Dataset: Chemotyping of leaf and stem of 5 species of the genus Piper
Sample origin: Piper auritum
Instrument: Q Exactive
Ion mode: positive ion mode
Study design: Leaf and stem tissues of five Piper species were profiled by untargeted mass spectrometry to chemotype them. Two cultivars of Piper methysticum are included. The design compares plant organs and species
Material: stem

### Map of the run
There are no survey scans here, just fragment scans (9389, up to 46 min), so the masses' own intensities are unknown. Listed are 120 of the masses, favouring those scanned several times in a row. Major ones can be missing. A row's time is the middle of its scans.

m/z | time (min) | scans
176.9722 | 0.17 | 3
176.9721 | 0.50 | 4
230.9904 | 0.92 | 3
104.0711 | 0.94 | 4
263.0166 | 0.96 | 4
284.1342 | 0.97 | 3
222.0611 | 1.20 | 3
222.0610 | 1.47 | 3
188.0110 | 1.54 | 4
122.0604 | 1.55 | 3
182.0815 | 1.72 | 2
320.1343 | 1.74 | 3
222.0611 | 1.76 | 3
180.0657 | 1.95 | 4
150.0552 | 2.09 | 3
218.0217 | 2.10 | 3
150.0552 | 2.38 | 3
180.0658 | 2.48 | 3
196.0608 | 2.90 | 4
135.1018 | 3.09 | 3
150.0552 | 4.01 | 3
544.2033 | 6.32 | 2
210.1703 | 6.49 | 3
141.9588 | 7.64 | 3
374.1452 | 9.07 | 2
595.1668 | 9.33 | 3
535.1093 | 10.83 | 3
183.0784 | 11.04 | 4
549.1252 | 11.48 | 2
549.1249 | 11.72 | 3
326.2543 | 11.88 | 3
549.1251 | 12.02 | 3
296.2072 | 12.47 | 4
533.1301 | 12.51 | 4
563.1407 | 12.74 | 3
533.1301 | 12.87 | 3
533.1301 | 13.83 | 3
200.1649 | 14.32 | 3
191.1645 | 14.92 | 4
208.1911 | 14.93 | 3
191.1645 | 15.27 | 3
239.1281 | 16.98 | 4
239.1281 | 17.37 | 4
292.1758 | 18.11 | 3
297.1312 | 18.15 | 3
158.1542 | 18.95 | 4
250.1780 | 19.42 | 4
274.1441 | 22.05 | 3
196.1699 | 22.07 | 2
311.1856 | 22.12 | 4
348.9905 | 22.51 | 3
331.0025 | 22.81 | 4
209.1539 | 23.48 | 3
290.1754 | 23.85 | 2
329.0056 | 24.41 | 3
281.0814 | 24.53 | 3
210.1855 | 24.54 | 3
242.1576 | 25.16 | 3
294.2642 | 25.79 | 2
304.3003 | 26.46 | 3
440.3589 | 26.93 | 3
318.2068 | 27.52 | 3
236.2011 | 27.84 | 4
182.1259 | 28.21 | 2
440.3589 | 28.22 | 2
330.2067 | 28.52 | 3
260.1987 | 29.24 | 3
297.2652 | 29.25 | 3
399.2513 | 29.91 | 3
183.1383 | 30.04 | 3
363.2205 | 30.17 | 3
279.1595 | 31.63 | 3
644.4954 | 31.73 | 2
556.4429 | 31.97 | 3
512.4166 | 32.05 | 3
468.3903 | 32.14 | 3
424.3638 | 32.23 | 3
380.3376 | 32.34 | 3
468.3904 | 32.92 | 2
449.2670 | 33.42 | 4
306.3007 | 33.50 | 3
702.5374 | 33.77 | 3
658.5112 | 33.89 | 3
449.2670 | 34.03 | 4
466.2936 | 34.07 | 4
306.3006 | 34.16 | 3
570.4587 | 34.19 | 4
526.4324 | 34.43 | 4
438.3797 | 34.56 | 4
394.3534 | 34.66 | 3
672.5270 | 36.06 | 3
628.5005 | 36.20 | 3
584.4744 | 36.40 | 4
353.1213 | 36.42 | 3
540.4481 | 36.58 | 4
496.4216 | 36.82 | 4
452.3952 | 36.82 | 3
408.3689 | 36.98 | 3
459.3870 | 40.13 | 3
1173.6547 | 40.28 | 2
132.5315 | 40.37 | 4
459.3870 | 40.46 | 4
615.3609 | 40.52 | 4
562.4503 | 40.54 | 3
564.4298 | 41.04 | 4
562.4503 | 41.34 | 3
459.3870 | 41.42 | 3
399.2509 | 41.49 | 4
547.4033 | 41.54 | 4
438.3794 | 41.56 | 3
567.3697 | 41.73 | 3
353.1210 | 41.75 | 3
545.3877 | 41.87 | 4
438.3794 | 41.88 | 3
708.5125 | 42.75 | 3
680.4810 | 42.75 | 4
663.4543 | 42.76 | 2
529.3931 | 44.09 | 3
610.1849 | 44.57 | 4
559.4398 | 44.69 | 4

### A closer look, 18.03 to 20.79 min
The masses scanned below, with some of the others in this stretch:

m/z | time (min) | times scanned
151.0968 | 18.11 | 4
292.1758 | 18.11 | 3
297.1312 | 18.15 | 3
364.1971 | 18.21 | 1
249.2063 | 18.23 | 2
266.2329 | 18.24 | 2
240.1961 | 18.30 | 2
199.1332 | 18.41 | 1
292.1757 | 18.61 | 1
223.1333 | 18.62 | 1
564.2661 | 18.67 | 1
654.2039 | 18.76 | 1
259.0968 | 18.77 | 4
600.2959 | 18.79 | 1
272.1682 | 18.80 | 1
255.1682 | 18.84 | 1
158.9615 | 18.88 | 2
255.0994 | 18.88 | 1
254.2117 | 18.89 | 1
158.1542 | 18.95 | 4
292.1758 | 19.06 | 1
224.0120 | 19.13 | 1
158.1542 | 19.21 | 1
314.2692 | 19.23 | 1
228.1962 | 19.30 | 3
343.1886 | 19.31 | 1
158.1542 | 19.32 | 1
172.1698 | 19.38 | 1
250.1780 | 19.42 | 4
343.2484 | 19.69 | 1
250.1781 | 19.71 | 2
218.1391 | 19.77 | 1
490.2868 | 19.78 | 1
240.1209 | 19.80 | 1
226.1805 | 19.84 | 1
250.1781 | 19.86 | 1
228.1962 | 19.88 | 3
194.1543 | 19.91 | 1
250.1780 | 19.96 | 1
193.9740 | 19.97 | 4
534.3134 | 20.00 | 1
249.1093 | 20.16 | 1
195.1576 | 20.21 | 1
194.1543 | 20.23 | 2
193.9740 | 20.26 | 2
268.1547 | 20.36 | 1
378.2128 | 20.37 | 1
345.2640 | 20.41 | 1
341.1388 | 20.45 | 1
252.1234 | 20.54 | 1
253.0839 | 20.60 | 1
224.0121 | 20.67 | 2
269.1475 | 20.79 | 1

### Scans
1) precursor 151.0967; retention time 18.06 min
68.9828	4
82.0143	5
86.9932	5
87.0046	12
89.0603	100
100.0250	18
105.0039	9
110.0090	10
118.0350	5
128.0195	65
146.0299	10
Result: Ion formula C6H15O4+; adduct and structure open. Possibly formed in the source.
Annotated peaks: 89.0603 C4H9O2+

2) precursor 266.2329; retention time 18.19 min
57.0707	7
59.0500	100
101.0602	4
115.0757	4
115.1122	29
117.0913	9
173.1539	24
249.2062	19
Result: Tentatively Tri(propylene glycol) butyl ether, CCCCOCC(C)OCC(C)OCC(C)O or a related isomer (C13H28O4, [M+NH4]+).
Annotated peaks: 57.0707 C4H9+; 59.0500 C3H7O+; 101.0602 C5H9O2+; 115.0757 C6H11O2+; 115.1122 C7H15O+; 117.0913 C6H13O2+; 173.1539 C10H21O2+; 249.2062 C13H29O4+
Possible structures for C13H28O4 [M+NH4]+ (probability): Tri(propylene glycol) butyl ether, CCCCOCC(C)OCC(C)OCC(C)O 0.37; 3-[3-(3-butoxypropoxy)propoxy]propan-1-ol, CCCCOCCCOCCCOCCCO 0.14; other 0.49

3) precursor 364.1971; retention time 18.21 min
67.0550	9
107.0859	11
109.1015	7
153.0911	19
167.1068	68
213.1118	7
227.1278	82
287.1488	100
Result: Ion C16H30NO8+, likely [M+NH4]+ of C16H26O8; structure open. Likely class: Carboxylic acids and derivatives.
Annotated peaks: 67.0550 C5H7+; 107.0859 C8H11+; 109.1015 C8H13+; 153.0911 C9H13O2+; 167.1068 C10H15O2+; 213.1118 C11H17O4+; 227.1278 C12H19O4+; 287.1488 C14H23O6+

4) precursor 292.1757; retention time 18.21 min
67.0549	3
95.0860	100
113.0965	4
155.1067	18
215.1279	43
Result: Ion C13H26NO6+, likely [M+NH4]+ of C13H22O6; structure open.
Annotated peaks: 95.0860 C7H11+; 155.1067 C9H15O2+; 215.1279 C11H19O4+

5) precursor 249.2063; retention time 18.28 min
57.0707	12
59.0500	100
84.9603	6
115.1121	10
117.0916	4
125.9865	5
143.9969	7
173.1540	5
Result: Elutes with scan 2, and together they fit one molecule, C13H28O4, as [M+NH4]+ there and [M+H]+ here. So this ion is probably C13H29O4+.
Annotated peaks: 57.0707 C4H9+; 59.0500 C3H7O+; 115.1121 C7H15O+; 117.0916 C6H13O2+; 173.1540 C10H21O2+

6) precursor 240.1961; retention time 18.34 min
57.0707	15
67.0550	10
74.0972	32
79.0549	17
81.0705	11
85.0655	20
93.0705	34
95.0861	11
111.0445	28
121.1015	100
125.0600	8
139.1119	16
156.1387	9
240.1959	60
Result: Ion C14H26NO2+, likely [M+H]+ of C14H25NO2; structure open.
Annotated peaks: 57.0707 C4H9+; 67.0550 C5H7+; 74.0972 C4H12N+; 79.0549 C6H7+; 81.0705 C6H9+; 85.0655 C5H9O+; 93.0705 C7H9+; 95.0861 C7H11+; 111.0445 C6H7O2+; 121.1015 C9H13+; 125.0600 C7H9O2+; 139.1119 C9H15O+; 156.1387 C9H18NO+; 240.1959 C14H26NO2+ (precursor)

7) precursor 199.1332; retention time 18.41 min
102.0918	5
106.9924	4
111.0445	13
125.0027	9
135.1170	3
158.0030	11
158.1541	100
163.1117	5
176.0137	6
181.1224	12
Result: Ion C11H19O3+, likely [M+H]+ of C11H18O3; structure open. Much of the strong signal is not assigned to this ion.

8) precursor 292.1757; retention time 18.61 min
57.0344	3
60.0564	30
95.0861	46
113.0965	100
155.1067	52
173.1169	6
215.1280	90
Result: Ion formula C13H26NO6+; adduct and structure open.
Annotated peaks: 95.0861 C7H11+; 113.0965 C7H13O+; 155.1067 C9H15O2+; 173.1169 C9H17O3+; 215.1280 C11H19O4+

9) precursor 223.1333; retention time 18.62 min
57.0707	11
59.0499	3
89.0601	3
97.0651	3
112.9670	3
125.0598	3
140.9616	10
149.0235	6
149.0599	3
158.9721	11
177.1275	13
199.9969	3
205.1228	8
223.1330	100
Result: Ion C13H19O3+, likely [M+H]+ of C13H18O3; structure open.
Annotated peaks: 57.0707 C4H9+; 59.0499 C3H7O+; 97.0651 C6H9O+; 125.0598 C7H9O2+; 149.0599 C9H9O2+; 177.1275 C12H17O+; 205.1228 C13H17O2+; 223.1330 C13H19O3+ (precursor)

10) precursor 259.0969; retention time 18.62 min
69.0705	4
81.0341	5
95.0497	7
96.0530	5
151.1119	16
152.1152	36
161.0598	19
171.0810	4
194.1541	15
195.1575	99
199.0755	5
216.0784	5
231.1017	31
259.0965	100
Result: Ion formula C15H15O4+; adduct and structure open.

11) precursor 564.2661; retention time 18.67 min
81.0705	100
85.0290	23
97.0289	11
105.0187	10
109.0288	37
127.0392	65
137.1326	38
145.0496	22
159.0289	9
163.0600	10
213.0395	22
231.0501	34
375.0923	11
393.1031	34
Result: Ion C25H42NO13+, likely [M+NH4]+ of C25H38O13; structure open.
Annotated peaks: 81.0705 C6H9+; 85.0290 C4H5O2+; 97.0289 C5H5O2+; 105.0187 C3H5O4+; 109.0288 C6H5O2+; 127.0392 C6H7O3+; 137.1326 C10H17+; 145.0496 C6H9O4+; 159.0289 C6H7O5+; 163.0600 C6H11O5+; 213.0395 C9H9O6+; 231.0501 C9H11O7+; 375.0923 C15H19O11+; 393.1031 C15H21O12+

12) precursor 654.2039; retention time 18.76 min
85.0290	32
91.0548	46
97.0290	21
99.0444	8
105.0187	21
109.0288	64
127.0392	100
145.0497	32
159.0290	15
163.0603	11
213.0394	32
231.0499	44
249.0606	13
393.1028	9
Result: Tentative composition C29H36NO16+.
Annotated peaks: 85.0290 C4H5O2+; 91.0548 C7H7+; 97.0290 C5H5O2+; 99.0444 C5H7O2+; 105.0187 C3H5O4+; 109.0288 C6H5O2+; 127.0392 C6H7O3+; 145.0497 C6H9O4+; 159.0290 C6H7O5+; 163.0603 C6H11O5+; 213.0394 C9H9O6+; 231.0499 C9H11O7+; 249.0606 C9H13O8+; 393.1028 C15H21O12+

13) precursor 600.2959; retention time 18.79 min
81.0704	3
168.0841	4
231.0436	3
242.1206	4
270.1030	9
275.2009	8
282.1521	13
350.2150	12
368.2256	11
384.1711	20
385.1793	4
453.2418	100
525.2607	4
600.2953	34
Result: Ranked ion formulas (unconfirmed): C28H46N3O9S+, score 0.41.

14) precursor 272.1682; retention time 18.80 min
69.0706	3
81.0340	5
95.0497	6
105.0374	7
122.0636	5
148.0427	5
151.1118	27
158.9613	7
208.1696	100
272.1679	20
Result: Ion C14H26NO2S+, likely [M+H]+ of C14H25NO2S; structure open. Likely class: Fatty Acyls.
Annotated peaks: 81.0340 C5H5O+; 95.0497 C6H7O+; 105.0374 C4H9OS+; 122.0636 C4H12NOS+; 148.0427 C5H10NO2S+; 151.1118 C10H15O+; 208.1696 C13H22NO+; 272.1679 C14H26NO2S+ (precursor)
Possible structures for C14H25NO2S [M+H]+ (probability): CCCCCC=CC=CC(=O)NCCCS(C)=O (in silico) 0.20; other 0.80

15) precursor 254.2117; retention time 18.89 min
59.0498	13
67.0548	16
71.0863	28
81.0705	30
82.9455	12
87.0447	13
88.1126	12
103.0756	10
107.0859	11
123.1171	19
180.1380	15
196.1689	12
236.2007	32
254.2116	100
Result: Ion formula C15H28NO2+; adduct and structure open.
Annotated peaks: 59.0498 C3H7O+; 67.0548 C5H7+; 71.0863 C5H11+; 81.0705 C6H9+; 87.0447 C4H7O2+; 88.1126 C5H14N+; 103.0756 C5H11O2+; 107.0859 C8H11+; 123.1171 C9H15+; 180.1380 C11H18NO+; 196.1689 C12H22NO+; 236.2007 C15H26NO+; 254.2116 C15H28NO2+ (precursor)

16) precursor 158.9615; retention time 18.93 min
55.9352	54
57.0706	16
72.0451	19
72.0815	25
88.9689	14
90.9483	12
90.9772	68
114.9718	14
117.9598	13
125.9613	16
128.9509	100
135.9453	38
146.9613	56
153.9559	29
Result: Reads as salt cluster ion.

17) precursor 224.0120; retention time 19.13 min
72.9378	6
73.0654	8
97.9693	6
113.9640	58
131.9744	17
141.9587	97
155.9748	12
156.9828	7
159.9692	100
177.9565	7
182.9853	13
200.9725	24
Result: Reads as inorganic or metal-containing ion.

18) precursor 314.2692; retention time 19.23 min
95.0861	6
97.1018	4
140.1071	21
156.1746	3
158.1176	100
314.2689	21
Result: Ion formula C18H36NO3+; adduct and structure open.
Annotated peaks: 95.0861 C7H11+; 97.1018 C7H13+; 140.1071 C8H14NO+; 158.1176 C8H16NO2+; 314.2689 C18H36NO3+ (precursor)

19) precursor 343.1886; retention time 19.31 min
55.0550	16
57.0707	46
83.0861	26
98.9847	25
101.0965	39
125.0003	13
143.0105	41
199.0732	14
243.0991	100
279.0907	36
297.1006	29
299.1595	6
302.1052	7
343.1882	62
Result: Ion C14H32O7P+, likely [M+H]+ of C14H31O7P; structure open. Likely class: Organic phosphoric acids and derivatives.
Annotated peaks: 55.0550 C4H7+; 57.0707 C4H9+; 83.0861 C6H11+; 98.9847 H4O4P+; 101.0965 C6H13O+; 125.0003 C2H6O4P+; 143.0105 C2H8O5P+; 199.0732 C6H16O5P+; 243.0991 C8H20O6P+; 343.1882 C14H32O7P+ (precursor)

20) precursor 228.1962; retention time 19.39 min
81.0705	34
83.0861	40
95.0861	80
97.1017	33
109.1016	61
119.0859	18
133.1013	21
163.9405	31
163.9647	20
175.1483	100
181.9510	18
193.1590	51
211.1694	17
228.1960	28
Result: Ion formula C13H26NO2+; adduct and structure open. Likely class: Fatty Acyls.
Annotated peaks: 81.0705 C6H9+; 83.0861 C6H11+; 95.0861 C7H11+; 97.1017 C7H13+; 109.1016 C8H13+; 119.0859 C9H11+; 133.1013 C10H13+; 175.1483 C13H19+; 193.1590 C13H21O+; 211.1694 C13H23O2+; 228.1960 C13H26NO2+ (precursor)

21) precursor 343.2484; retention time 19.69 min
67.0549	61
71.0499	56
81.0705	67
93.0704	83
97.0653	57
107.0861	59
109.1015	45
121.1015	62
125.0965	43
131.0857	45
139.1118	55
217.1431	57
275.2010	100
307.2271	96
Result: Tentatively the lipid FA 18:2;O3 methyl ester (C19H34O5, [M+H]+).
Annotated peaks: 67.0549 C5H7+; 71.0499 C4H7O+; 81.0705 C6H9+; 93.0704 C7H9+; 97.0653 C6H9O+; 107.0861 C8H11+; 109.1015 C8H13+; 121.1015 C9H13+; 125.0965 C8H13O+; 131.0857 C10H11+; 139.1118 C9H15O+; 217.1431 C11H21O4+; 275.2010 C18H27O2+; 307.2271 C19H31O3+

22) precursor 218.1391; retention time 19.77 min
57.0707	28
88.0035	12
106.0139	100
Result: Ion formula C10H20NO4+; adduct and structure open.
Annotated peaks: 57.0707 C4H9+; 88.0035 C2H2NO3+; 106.0139 C2H4NO4+

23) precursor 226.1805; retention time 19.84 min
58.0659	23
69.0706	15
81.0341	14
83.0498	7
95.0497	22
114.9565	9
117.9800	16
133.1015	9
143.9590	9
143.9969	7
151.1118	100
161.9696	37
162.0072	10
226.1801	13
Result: Ion C13H24NO2+, likely [M+H]+ of C13H23NO2; structure open.
Annotated peaks: 58.0659 C3H8N+; 69.0706 C5H9+; 81.0341 C5H5O+; 83.0498 C5H7O+; 95.0497 C6H7O+; 133.1015 C10H13+; 151.1118 C10H15O+; 226.1801 C13H24NO2+ (precursor)
Possible structures for C13H23NO2 [M+H]+ (probability): CCCCCC=CC=CC(=O)NCCCO (in silico) 0.14; other 0.86

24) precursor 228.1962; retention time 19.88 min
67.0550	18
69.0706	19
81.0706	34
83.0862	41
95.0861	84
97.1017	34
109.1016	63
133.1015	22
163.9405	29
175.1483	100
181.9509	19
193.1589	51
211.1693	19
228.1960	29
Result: Ion formula C13H26NO2+; adduct and structure open.
Annotated peaks: 67.0550 C5H7+; 69.0706 C5H9+; 81.0706 C6H9+; 83.0862 C6H11+; 95.0861 C7H11+; 97.1017 C7H13+; 109.1016 C8H13+; 133.1015 C10H13+; 175.1483 C13H19+; 193.1589 C13H21O+; 211.1693 C13H23O2+; 228.1960 C13H26NO2+ (precursor)

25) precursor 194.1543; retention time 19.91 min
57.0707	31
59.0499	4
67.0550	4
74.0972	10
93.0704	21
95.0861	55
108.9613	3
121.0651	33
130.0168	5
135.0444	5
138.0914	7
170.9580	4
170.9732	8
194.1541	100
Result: Likely the lipid FA 8:3 amide of isobutylamine (C12H19NO, [M+H]+).
Annotated peaks: 57.0707 C4H9+; 59.0499 C3H7O+; 67.0550 C5H7+; 74.0972 C4H12N+; 93.0704 C7H9+; 95.0861 C7H11+; 121.0651 C8H9O+; 138.0914 C8H12NO+; 194.1541 C12H20NO+ (precursor)

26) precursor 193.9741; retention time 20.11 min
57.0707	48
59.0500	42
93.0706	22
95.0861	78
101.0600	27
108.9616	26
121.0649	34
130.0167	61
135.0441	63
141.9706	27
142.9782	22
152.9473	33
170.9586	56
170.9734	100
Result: No confident match or formula.

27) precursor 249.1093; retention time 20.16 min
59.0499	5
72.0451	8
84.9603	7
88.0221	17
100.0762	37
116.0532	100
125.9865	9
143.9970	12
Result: Ion C10H21N2OS2+, likely [M+H]+ of C10H20N2OS2; structure open.
Annotated peaks: 59.0499 C3H7O+; 72.0451 C3H6NO+; 88.0221 C3H6NS+; 100.0762 C5H10NO+; 116.0532 C5H10NS+
Possible structures for C10H20N2OS2 [M+H]+ (probability): CCN(CC)C(=O)SC(=S)N(CC)CC (in silico) 0.21; other 0.79

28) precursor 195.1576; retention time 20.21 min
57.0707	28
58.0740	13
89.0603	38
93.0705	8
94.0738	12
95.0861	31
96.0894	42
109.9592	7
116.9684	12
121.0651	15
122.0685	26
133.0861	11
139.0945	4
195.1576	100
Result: Ion formula C12H20NO+; adduct and structure open. What was isolated is the M+1 isotope of that ion.

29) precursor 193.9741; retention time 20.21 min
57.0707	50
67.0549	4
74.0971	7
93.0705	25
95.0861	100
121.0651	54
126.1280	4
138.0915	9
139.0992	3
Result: Not annotated.

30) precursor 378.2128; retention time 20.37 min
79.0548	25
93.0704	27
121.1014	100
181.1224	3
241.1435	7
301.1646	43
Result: Ion C17H32NO8+, likely [M+NH4]+ of C17H28O8; structure open.
Annotated peaks: 79.0548 C6H7+; 93.0704 C7H9+; 121.1014 C9H13+; 241.1435 C13H21O4+; 301.1646 C15H25O6+
Possible structures for C17H28O8 [M+NH4]+ (probability): 4,6,8-triacetyloxynonan-2-yl acetate, CC(=O)OC(C)CC(CC(CC(C)OC(C)=O)OC(C)=O)OC(C)=O 0.21; [5-acetyloxy-3,3-bis(2-acetyloxyethyl)pentyl] acetate, CC(=O)OCCC(CCOC(C)=O)(CCOC(C)=O)CCOC(C)=O 0.14; [(2R,3R,4R,5S)-3,4,5-triacetyloxynonan-2-yl] acetate, CCCCC(OC(C)=O)C(OC(C)=O)C(OC(C)=O)C(C)OC(C)=O 0.06; other 0.59

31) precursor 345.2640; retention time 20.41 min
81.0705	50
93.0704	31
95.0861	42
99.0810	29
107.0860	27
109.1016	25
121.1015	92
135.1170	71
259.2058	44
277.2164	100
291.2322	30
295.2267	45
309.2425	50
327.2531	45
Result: Tentatively the lipid FA 18:1;O3 methyl ester (C19H36O5, [M+H]+).
Annotated peaks: 81.0705 C6H9+; 93.0704 C7H9+; 95.0861 C7H11+; 99.0810 C6H11O+; 107.0860 C8H11+; 109.1016 C8H13+; 121.1015 C9H13+; 135.1170 C10H15+; 259.2058 C18H27O+; 277.2164 C18H29O2+; 291.2322 C19H31O2+; 295.2267 C18H31O3+; 309.2425 C19H33O3+; 327.2531 C19H35O4+

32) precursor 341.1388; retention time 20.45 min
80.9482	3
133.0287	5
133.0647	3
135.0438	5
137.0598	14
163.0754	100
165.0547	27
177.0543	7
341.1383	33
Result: Ion formula C20H21O5+; adduct and structure open.
Annotated peaks: 133.0287 C8H5O2+; 135.0438 C8H7O2+; 137.0598 C8H9O2+; 163.0754 C10H11O2+; 165.0547 C9H9O3+; 177.0543 C10H9O3+; 341.1383 C20H21O5+ (precursor)

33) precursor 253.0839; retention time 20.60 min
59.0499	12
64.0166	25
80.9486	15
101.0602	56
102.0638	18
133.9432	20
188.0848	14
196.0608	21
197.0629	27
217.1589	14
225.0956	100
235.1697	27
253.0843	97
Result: Ion formula C14H14NaO3+; adduct and structure open. Another ion of the same compound would help confirm this.

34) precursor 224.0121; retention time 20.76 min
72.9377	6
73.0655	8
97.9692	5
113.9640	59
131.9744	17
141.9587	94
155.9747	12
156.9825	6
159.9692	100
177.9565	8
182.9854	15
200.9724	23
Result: Reads as inorganic or metal-containing ion.

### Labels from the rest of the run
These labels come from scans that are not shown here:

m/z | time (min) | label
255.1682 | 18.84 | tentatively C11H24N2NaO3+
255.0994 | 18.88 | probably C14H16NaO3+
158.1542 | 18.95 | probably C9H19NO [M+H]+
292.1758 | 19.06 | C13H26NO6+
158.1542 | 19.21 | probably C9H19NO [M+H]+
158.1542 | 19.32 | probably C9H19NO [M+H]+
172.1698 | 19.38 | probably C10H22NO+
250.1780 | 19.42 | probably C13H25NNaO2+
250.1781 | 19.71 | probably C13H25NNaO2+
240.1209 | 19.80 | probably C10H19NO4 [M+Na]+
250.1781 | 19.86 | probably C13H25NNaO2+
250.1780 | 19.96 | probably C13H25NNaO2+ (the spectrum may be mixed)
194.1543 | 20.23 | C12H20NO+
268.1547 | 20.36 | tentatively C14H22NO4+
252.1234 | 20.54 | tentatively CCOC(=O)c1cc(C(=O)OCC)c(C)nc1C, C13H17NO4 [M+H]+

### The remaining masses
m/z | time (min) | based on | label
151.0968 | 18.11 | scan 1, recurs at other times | C6H15O4+ (perhaps background, or a peak's tail)
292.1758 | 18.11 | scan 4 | probably C13H22O6 [M+NH4]+
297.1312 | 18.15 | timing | probably [M+Na]+ of the molecule that gives 292.1758 (C13H22O6)
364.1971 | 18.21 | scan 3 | probably C16H26O8 [M+NH4]+
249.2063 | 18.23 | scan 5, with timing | probably [M+H]+ of the molecule that gives 266.2329 (tentatively Tri(propylene glycol) butyl ether or an isomer), usually a lab contaminant
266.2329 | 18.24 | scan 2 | tentatively Tri(propylene glycol) butyl ether or an isomer, C13H28O4 [M+NH4]+, usually a lab contaminant
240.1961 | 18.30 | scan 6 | probably C14H25NO2 [M+H]+
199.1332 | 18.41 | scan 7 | probably C11H18O3 [M+H]+ (the spectrum may be mixed)
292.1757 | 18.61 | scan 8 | C13H26NO6+
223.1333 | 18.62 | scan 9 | probably C13H18O3 [M+H]+
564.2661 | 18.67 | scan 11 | probably C25H38O13 [M+NH4]+
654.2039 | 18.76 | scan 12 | tentatively C29H36NO16+
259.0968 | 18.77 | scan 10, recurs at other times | probably C15H15O4+ (perhaps background, or a peak's tail)
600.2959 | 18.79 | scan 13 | unassigned
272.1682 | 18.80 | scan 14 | probably C14H25NO2S [M+H]+
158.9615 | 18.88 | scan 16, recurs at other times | probably a salt cluster ion (perhaps background, or a peak's tail)
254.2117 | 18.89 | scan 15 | C15H28NO2+
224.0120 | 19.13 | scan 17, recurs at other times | probably an inorganic or metal-containing ion (perhaps background, or a peak's tail)
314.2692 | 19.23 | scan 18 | C18H36NO3+
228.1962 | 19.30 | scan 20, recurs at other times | C13H26NO2+ (perhaps background, or a peak's tail)
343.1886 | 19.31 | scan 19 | probably C14H31O7P [M+H]+
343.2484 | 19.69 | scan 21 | tentatively FA 18:2;O3 methyl ester, C19H34O5 [M+H]+
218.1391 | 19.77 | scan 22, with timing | probably [M+H]+ of the molecule that gives 240.1209 (C10H19NO4)
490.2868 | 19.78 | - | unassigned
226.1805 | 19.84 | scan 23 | probably C13H23NO2 [M+H]+
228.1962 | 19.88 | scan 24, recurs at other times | C13H26NO2+ (perhaps background, or a peak's tail)
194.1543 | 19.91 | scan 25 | likely FA 8:3 amide of isobutylamine, C12H19NO [M+H]+
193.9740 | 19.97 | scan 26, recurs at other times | unassigned (perhaps background, or a peak's tail)
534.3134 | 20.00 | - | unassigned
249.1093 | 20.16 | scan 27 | probably C10H20N2OS2 [M+H]+
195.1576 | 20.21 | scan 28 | perhaps an isotope peak of C12H20NO+
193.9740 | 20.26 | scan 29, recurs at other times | unassigned (perhaps background, or a peak's tail)
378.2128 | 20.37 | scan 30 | probably C17H28O8 [M+NH4]+
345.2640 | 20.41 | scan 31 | tentatively FA 18:1;O3 methyl ester, C19H36O5 [M+H]+
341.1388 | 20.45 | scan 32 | C20H21O5+
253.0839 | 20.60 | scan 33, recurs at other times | probably C14H14NaO3+ (perhaps background, or a peak's tail)
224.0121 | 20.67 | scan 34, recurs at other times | probably an inorganic or metal-containing ion (perhaps background, or a peak's tail)
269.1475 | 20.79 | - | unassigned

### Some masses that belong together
- At 18.11 min, 2 masses probably come from one molecule, C13H22O6: 292.1758 [M+NH4]+ and 297.1312 [M+Na]+.
- At 18.24 min, 2 masses probably come from one molecule, tentatively Tri(propylene glycol) butyl ether or an isomer (C13H28O4), usually a lab contaminant: 266.2329 [M+NH4]+ and 249.2063 [M+H]+.
- At 19.80 min, 2 masses probably come from one molecule, C10H19NO4: 240.1209 [M+Na]+ and 218.1391 [M+H]+.